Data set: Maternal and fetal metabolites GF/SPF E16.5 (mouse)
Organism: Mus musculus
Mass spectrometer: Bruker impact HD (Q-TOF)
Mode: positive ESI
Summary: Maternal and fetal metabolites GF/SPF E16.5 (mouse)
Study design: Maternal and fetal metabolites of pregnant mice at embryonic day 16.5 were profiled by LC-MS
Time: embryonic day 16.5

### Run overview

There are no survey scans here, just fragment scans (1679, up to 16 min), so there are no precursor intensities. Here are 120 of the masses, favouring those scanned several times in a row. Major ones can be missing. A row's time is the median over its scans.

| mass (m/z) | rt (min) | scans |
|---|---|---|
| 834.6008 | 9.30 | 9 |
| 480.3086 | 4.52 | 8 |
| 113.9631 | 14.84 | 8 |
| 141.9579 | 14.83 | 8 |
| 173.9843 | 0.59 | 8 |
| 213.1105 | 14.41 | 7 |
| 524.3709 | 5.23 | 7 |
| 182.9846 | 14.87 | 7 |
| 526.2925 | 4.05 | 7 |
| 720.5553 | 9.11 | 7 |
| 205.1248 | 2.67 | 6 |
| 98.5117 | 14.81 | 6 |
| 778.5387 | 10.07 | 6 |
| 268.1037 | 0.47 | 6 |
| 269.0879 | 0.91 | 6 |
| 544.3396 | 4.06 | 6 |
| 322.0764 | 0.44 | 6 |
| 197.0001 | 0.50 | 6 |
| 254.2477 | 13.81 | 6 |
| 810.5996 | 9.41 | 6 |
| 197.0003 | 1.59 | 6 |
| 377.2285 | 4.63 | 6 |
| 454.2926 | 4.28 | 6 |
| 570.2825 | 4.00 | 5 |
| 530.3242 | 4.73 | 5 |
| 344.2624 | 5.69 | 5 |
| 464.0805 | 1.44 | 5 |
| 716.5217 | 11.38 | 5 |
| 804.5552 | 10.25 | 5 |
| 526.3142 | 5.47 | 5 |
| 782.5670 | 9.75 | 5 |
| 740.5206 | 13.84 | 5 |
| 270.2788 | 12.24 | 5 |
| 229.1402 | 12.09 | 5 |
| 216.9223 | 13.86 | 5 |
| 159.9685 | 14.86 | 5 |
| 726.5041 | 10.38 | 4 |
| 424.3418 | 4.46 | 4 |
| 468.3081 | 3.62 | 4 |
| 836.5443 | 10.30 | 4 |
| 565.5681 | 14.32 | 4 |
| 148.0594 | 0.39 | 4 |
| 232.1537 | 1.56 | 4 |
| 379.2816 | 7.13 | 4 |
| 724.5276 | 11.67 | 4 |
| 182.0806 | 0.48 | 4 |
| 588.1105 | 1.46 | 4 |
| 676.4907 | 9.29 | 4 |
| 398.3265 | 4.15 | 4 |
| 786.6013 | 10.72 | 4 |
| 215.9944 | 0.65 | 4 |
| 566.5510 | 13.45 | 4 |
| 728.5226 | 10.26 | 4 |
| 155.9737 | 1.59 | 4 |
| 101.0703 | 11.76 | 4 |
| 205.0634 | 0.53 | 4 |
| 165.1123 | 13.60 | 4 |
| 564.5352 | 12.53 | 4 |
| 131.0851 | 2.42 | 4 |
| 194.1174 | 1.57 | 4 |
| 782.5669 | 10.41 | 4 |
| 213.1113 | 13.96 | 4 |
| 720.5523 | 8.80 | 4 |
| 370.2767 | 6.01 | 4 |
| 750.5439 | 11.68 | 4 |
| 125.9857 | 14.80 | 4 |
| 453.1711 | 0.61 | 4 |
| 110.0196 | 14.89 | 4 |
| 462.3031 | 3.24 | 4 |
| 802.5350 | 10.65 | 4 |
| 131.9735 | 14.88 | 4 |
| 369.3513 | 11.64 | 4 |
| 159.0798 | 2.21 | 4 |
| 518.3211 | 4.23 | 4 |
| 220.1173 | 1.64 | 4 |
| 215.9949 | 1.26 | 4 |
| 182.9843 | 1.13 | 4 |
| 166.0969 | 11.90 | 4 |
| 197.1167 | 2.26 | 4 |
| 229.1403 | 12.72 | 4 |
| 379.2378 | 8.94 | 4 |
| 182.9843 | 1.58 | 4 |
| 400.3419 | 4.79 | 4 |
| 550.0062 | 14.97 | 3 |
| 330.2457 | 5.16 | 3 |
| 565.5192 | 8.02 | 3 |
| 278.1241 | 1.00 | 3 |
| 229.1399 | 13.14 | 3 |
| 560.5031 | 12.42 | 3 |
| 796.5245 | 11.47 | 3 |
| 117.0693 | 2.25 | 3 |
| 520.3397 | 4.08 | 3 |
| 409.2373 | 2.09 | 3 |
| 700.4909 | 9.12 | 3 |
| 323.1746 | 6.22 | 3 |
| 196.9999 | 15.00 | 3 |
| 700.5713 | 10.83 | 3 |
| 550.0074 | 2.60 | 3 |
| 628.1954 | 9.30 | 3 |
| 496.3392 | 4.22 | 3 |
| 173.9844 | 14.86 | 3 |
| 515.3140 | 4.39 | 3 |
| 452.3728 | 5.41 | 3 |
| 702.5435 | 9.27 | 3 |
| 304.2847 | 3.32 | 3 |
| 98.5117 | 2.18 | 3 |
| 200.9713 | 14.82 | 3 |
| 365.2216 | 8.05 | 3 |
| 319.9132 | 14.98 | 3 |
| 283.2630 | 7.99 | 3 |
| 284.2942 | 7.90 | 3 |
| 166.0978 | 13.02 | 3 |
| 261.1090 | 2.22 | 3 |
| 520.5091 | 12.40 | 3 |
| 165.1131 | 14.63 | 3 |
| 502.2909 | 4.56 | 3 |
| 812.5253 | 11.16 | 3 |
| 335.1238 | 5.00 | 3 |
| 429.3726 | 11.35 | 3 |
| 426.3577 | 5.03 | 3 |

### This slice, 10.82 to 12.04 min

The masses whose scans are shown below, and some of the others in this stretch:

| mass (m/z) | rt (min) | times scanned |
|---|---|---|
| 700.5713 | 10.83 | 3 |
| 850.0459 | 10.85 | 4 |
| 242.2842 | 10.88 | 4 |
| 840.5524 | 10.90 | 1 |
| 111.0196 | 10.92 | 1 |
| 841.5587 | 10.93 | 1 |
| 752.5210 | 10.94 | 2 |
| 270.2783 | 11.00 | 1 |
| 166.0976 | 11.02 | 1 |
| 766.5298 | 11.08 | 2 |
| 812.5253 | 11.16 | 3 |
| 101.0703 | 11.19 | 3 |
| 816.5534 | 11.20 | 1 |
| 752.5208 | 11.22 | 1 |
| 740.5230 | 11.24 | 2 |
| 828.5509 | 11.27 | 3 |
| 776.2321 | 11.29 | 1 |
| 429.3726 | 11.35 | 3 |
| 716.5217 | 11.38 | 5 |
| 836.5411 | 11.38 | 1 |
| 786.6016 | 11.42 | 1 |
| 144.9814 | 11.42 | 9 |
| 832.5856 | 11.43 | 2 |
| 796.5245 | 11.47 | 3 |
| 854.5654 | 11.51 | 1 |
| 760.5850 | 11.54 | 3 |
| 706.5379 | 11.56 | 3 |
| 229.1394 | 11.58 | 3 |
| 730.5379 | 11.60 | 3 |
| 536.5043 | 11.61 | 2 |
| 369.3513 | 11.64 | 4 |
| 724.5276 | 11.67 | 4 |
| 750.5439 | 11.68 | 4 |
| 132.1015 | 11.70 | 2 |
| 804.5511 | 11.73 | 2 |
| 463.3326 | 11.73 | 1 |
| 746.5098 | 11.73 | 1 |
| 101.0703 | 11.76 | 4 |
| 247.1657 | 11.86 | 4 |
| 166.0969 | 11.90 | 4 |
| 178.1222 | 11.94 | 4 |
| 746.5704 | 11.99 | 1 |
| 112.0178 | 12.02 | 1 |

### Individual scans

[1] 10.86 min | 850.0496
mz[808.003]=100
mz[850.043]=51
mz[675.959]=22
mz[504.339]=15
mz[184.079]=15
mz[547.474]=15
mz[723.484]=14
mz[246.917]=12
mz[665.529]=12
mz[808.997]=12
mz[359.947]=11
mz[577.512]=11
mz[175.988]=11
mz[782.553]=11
Losses from the precursor: C3H6 to 808.003.

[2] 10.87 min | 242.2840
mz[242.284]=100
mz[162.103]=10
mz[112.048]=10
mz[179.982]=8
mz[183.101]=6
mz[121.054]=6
Composition C16H36N+; not identified further.

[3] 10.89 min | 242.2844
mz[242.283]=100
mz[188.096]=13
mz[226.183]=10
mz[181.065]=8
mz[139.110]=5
Best ion formula, uncertain: C16H36N+.

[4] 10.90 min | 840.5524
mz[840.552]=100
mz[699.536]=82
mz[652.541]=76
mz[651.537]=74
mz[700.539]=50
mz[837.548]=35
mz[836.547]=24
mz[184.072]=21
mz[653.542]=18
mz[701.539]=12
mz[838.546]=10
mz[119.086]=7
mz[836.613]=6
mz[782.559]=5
Best ion formula, uncertain: C49H79NO8P+.

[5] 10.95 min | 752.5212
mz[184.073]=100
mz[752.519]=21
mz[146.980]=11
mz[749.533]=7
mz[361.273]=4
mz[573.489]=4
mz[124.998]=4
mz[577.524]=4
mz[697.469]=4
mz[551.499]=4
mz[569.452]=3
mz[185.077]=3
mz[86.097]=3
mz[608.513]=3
C42H75NO8P+; most likely C42H74NO8P as [M+H]+. No structure assigned. Confidence 0.81.

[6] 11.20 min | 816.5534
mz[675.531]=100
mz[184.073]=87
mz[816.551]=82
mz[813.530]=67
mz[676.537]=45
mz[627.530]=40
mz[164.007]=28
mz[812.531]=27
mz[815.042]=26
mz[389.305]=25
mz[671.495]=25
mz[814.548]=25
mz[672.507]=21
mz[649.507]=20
Losses from the precursor: C2H8NO4P to 675.531. Best ion formula, uncertain: C47H79NO8P+.

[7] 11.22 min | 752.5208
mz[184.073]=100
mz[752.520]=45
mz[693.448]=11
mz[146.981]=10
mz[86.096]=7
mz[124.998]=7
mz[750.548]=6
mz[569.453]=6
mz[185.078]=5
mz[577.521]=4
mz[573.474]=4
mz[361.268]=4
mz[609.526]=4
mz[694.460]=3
C42H75NO8P+; most likely C42H74NO8P as [M+H]+. No structure assigned. A better scan would help confirm this. Confidence 0.74.

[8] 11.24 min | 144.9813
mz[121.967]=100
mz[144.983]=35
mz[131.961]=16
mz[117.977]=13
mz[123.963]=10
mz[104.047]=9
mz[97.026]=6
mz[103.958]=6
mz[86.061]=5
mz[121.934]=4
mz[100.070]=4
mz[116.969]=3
Likely inorganic or metal-containing ion. Confidence 0.80.

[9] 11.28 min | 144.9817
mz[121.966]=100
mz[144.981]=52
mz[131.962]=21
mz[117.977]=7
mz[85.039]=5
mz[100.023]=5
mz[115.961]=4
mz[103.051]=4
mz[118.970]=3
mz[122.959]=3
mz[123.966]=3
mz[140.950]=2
Likely inorganic or metal-containing ion. Confidence 0.80.

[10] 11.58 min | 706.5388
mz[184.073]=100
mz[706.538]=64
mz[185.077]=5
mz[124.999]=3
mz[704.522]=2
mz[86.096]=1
Level 3: PC 30:0 | C38H76NO8P | [M+H]+.

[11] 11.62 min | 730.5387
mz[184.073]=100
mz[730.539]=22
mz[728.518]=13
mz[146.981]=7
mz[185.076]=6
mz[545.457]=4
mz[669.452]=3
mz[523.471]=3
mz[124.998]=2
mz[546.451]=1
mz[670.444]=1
C40H77NO8P+; most likely C40H76NO8P as [M+H]+. No structure assigned. Confidence 0.98. Likely class: Glycerophospholipids.

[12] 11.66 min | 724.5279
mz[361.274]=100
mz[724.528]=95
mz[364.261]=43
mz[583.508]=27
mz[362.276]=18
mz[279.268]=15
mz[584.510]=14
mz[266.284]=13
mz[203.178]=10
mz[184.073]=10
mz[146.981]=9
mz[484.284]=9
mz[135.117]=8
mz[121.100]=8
Composition C41H75NO7P+; not identified further. Confidence 0.99. Likely class: Glycerophospholipids.

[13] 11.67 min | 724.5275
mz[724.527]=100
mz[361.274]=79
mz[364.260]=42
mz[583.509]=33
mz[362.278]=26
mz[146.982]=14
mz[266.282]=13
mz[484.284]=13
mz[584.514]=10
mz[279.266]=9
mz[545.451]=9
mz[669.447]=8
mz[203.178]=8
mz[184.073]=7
Composition C41H75NO7P+; not identified further. Confidence 1.00. Likely class: Glycerophospholipids.

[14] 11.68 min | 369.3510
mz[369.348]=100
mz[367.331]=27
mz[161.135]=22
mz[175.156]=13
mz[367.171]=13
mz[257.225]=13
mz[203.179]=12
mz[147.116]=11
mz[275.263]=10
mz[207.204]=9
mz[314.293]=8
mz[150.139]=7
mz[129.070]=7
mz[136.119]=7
Composition C27H45+; not identified further. A better scan would help confirm this.

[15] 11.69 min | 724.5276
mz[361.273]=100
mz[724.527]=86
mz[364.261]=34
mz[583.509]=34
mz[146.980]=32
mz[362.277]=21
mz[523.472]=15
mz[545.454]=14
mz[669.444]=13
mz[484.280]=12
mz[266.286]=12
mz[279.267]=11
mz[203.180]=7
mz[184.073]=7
Composition C41H75NO7P+; not identified further. Confidence 0.99. Likely class: Glycerophospholipids.

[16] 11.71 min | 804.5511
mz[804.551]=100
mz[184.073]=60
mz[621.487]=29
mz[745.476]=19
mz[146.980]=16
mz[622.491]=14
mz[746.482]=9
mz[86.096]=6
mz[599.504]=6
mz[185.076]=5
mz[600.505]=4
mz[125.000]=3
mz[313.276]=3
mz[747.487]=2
Composition C44H80NNaO8P+; not identified further. Confidence 0.98. Likely class: Glycerophospholipids.

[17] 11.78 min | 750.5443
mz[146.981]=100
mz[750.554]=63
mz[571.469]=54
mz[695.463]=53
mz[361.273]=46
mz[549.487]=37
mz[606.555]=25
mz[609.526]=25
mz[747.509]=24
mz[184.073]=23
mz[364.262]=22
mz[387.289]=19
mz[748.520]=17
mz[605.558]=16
Not annotated.

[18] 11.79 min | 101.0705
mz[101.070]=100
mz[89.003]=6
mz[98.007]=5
Composition C4H9N2O+; not identified further. A better scan would help confirm this.

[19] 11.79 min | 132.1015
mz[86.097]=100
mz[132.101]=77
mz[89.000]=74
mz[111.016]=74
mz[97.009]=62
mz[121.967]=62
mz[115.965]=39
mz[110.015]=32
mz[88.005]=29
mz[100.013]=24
Losses from the precursor: CH2O2 to 86.097. Composition C6H14NO2+; not identified further. A better scan would help confirm this. Some main peaks are unassigned, so the spectrum may be mixed.

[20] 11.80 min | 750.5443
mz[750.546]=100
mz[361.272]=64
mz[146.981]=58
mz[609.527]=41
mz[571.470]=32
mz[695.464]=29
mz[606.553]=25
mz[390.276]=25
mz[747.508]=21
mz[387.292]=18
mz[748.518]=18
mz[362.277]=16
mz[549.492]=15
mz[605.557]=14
No annotation.

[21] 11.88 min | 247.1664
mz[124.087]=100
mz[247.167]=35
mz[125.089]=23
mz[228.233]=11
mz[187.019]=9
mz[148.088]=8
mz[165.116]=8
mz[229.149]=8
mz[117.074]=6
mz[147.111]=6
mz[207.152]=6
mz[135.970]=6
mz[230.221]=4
Best ion formula, uncertain: C12H19N6+. This spectrum alone may not be enough to confirm it. Confidence 0.76.

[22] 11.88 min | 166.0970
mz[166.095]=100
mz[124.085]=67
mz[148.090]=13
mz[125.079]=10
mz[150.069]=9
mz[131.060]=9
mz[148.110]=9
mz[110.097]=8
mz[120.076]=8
Losses from the precursor: H2O + NH3 to 131.060, C2H2O to 124.085. Small ions: 110.097 C7H12N+.

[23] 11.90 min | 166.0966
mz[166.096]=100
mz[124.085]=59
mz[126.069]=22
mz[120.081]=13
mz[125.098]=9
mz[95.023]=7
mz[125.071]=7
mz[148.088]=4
Losses from the precursor: C2H2O to 124.085. Small ions: 95.023 C4H3N2O+.

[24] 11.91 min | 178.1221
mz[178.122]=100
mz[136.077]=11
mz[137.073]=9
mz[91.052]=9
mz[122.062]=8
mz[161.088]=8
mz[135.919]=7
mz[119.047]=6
Best ion formula, uncertain: C11H16NO+. A better scan would help confirm this.

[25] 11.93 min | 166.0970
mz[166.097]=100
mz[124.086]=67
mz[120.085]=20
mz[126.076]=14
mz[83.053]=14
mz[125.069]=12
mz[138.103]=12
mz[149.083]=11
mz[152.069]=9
Losses from the precursor: C2H2O to 124.086. Best ion formula, uncertain: C8H12N3O+. This spectrum alone may not be enough to confirm it.

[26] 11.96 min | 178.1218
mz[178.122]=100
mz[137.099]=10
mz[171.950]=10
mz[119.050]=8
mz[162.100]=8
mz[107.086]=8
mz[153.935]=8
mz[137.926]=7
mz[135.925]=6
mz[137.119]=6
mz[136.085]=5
Best ion formula, uncertain: C11H16NO+. A better scan would help confirm this.

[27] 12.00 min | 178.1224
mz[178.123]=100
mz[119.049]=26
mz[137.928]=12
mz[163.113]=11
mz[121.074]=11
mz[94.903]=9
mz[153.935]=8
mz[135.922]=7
Losses from the precursor: C3H9N to 119.049. Best ion formula, uncertain: C11H16NO+.

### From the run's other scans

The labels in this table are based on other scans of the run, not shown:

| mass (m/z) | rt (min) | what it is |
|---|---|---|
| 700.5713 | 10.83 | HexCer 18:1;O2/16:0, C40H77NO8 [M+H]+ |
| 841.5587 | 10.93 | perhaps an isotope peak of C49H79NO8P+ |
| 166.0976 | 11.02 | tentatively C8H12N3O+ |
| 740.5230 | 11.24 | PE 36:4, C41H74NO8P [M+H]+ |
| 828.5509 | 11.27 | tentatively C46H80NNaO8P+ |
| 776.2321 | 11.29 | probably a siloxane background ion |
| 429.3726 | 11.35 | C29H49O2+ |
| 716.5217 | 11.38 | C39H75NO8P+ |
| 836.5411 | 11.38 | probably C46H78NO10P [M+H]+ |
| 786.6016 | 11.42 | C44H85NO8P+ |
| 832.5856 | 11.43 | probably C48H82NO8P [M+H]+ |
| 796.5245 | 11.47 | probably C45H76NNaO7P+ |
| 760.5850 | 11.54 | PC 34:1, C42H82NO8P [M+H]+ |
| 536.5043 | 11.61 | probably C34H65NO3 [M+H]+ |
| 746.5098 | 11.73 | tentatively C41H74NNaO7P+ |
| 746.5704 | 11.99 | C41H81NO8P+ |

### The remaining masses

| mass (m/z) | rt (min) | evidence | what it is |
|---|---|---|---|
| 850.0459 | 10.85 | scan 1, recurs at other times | unlabelled (perhaps background, or a peak's tail) |
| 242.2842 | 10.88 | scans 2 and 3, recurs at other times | probably C16H36N+ (perhaps background, or a peak's tail) |
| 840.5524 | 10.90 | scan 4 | tentatively C49H79NO8P+ |
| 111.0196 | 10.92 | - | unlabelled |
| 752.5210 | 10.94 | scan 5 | probably C42H74NO8P [M+H]+ |
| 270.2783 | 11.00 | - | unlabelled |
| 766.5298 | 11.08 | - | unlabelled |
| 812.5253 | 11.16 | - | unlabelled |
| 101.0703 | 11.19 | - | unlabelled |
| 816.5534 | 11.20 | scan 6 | tentatively C47H79NO8P+ |
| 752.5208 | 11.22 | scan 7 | probably C42H74NO8P [M+H]+ |
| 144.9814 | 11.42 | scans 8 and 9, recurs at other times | probably an inorganic or metal-containing ion (perhaps background, or a peak's tail) |
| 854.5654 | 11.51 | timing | probably [M+Na]+ of the molecule that gives 832.5856 (C48H82NO8P) |
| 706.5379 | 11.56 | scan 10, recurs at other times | PC 30:0, C38H76NO8P [M+H]+ (perhaps background, or a peak's tail) |
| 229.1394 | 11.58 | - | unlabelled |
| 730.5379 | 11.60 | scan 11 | probably C40H76NO8P [M+H]+ |
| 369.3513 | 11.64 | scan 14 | probably C27H45+ |
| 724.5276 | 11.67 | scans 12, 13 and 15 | C41H75NO7P+ |
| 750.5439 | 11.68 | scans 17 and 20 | unlabelled |
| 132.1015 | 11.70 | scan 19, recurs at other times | probably C6H14NO2+ (the spectrum may be mixed) (perhaps background, or a peak's tail) |
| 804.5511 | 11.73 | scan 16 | C44H80NNaO8P+ |
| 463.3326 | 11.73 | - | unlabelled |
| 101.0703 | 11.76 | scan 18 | probably C4H9N2O+ |
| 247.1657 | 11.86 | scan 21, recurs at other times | tentatively C12H19N6+ (perhaps background, or a peak's tail) |
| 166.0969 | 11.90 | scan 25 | tentatively C8H12N3O+ |
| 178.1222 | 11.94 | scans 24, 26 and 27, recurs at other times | tentatively C11H16NO+ (perhaps background, or a peak's tail) |
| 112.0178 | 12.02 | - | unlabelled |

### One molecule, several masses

- At 11.43 min, 2 masses probably come from one molecule, C48H82NO8P: 832.5856 [M+H]+ and 854.5654 [M+Na]+.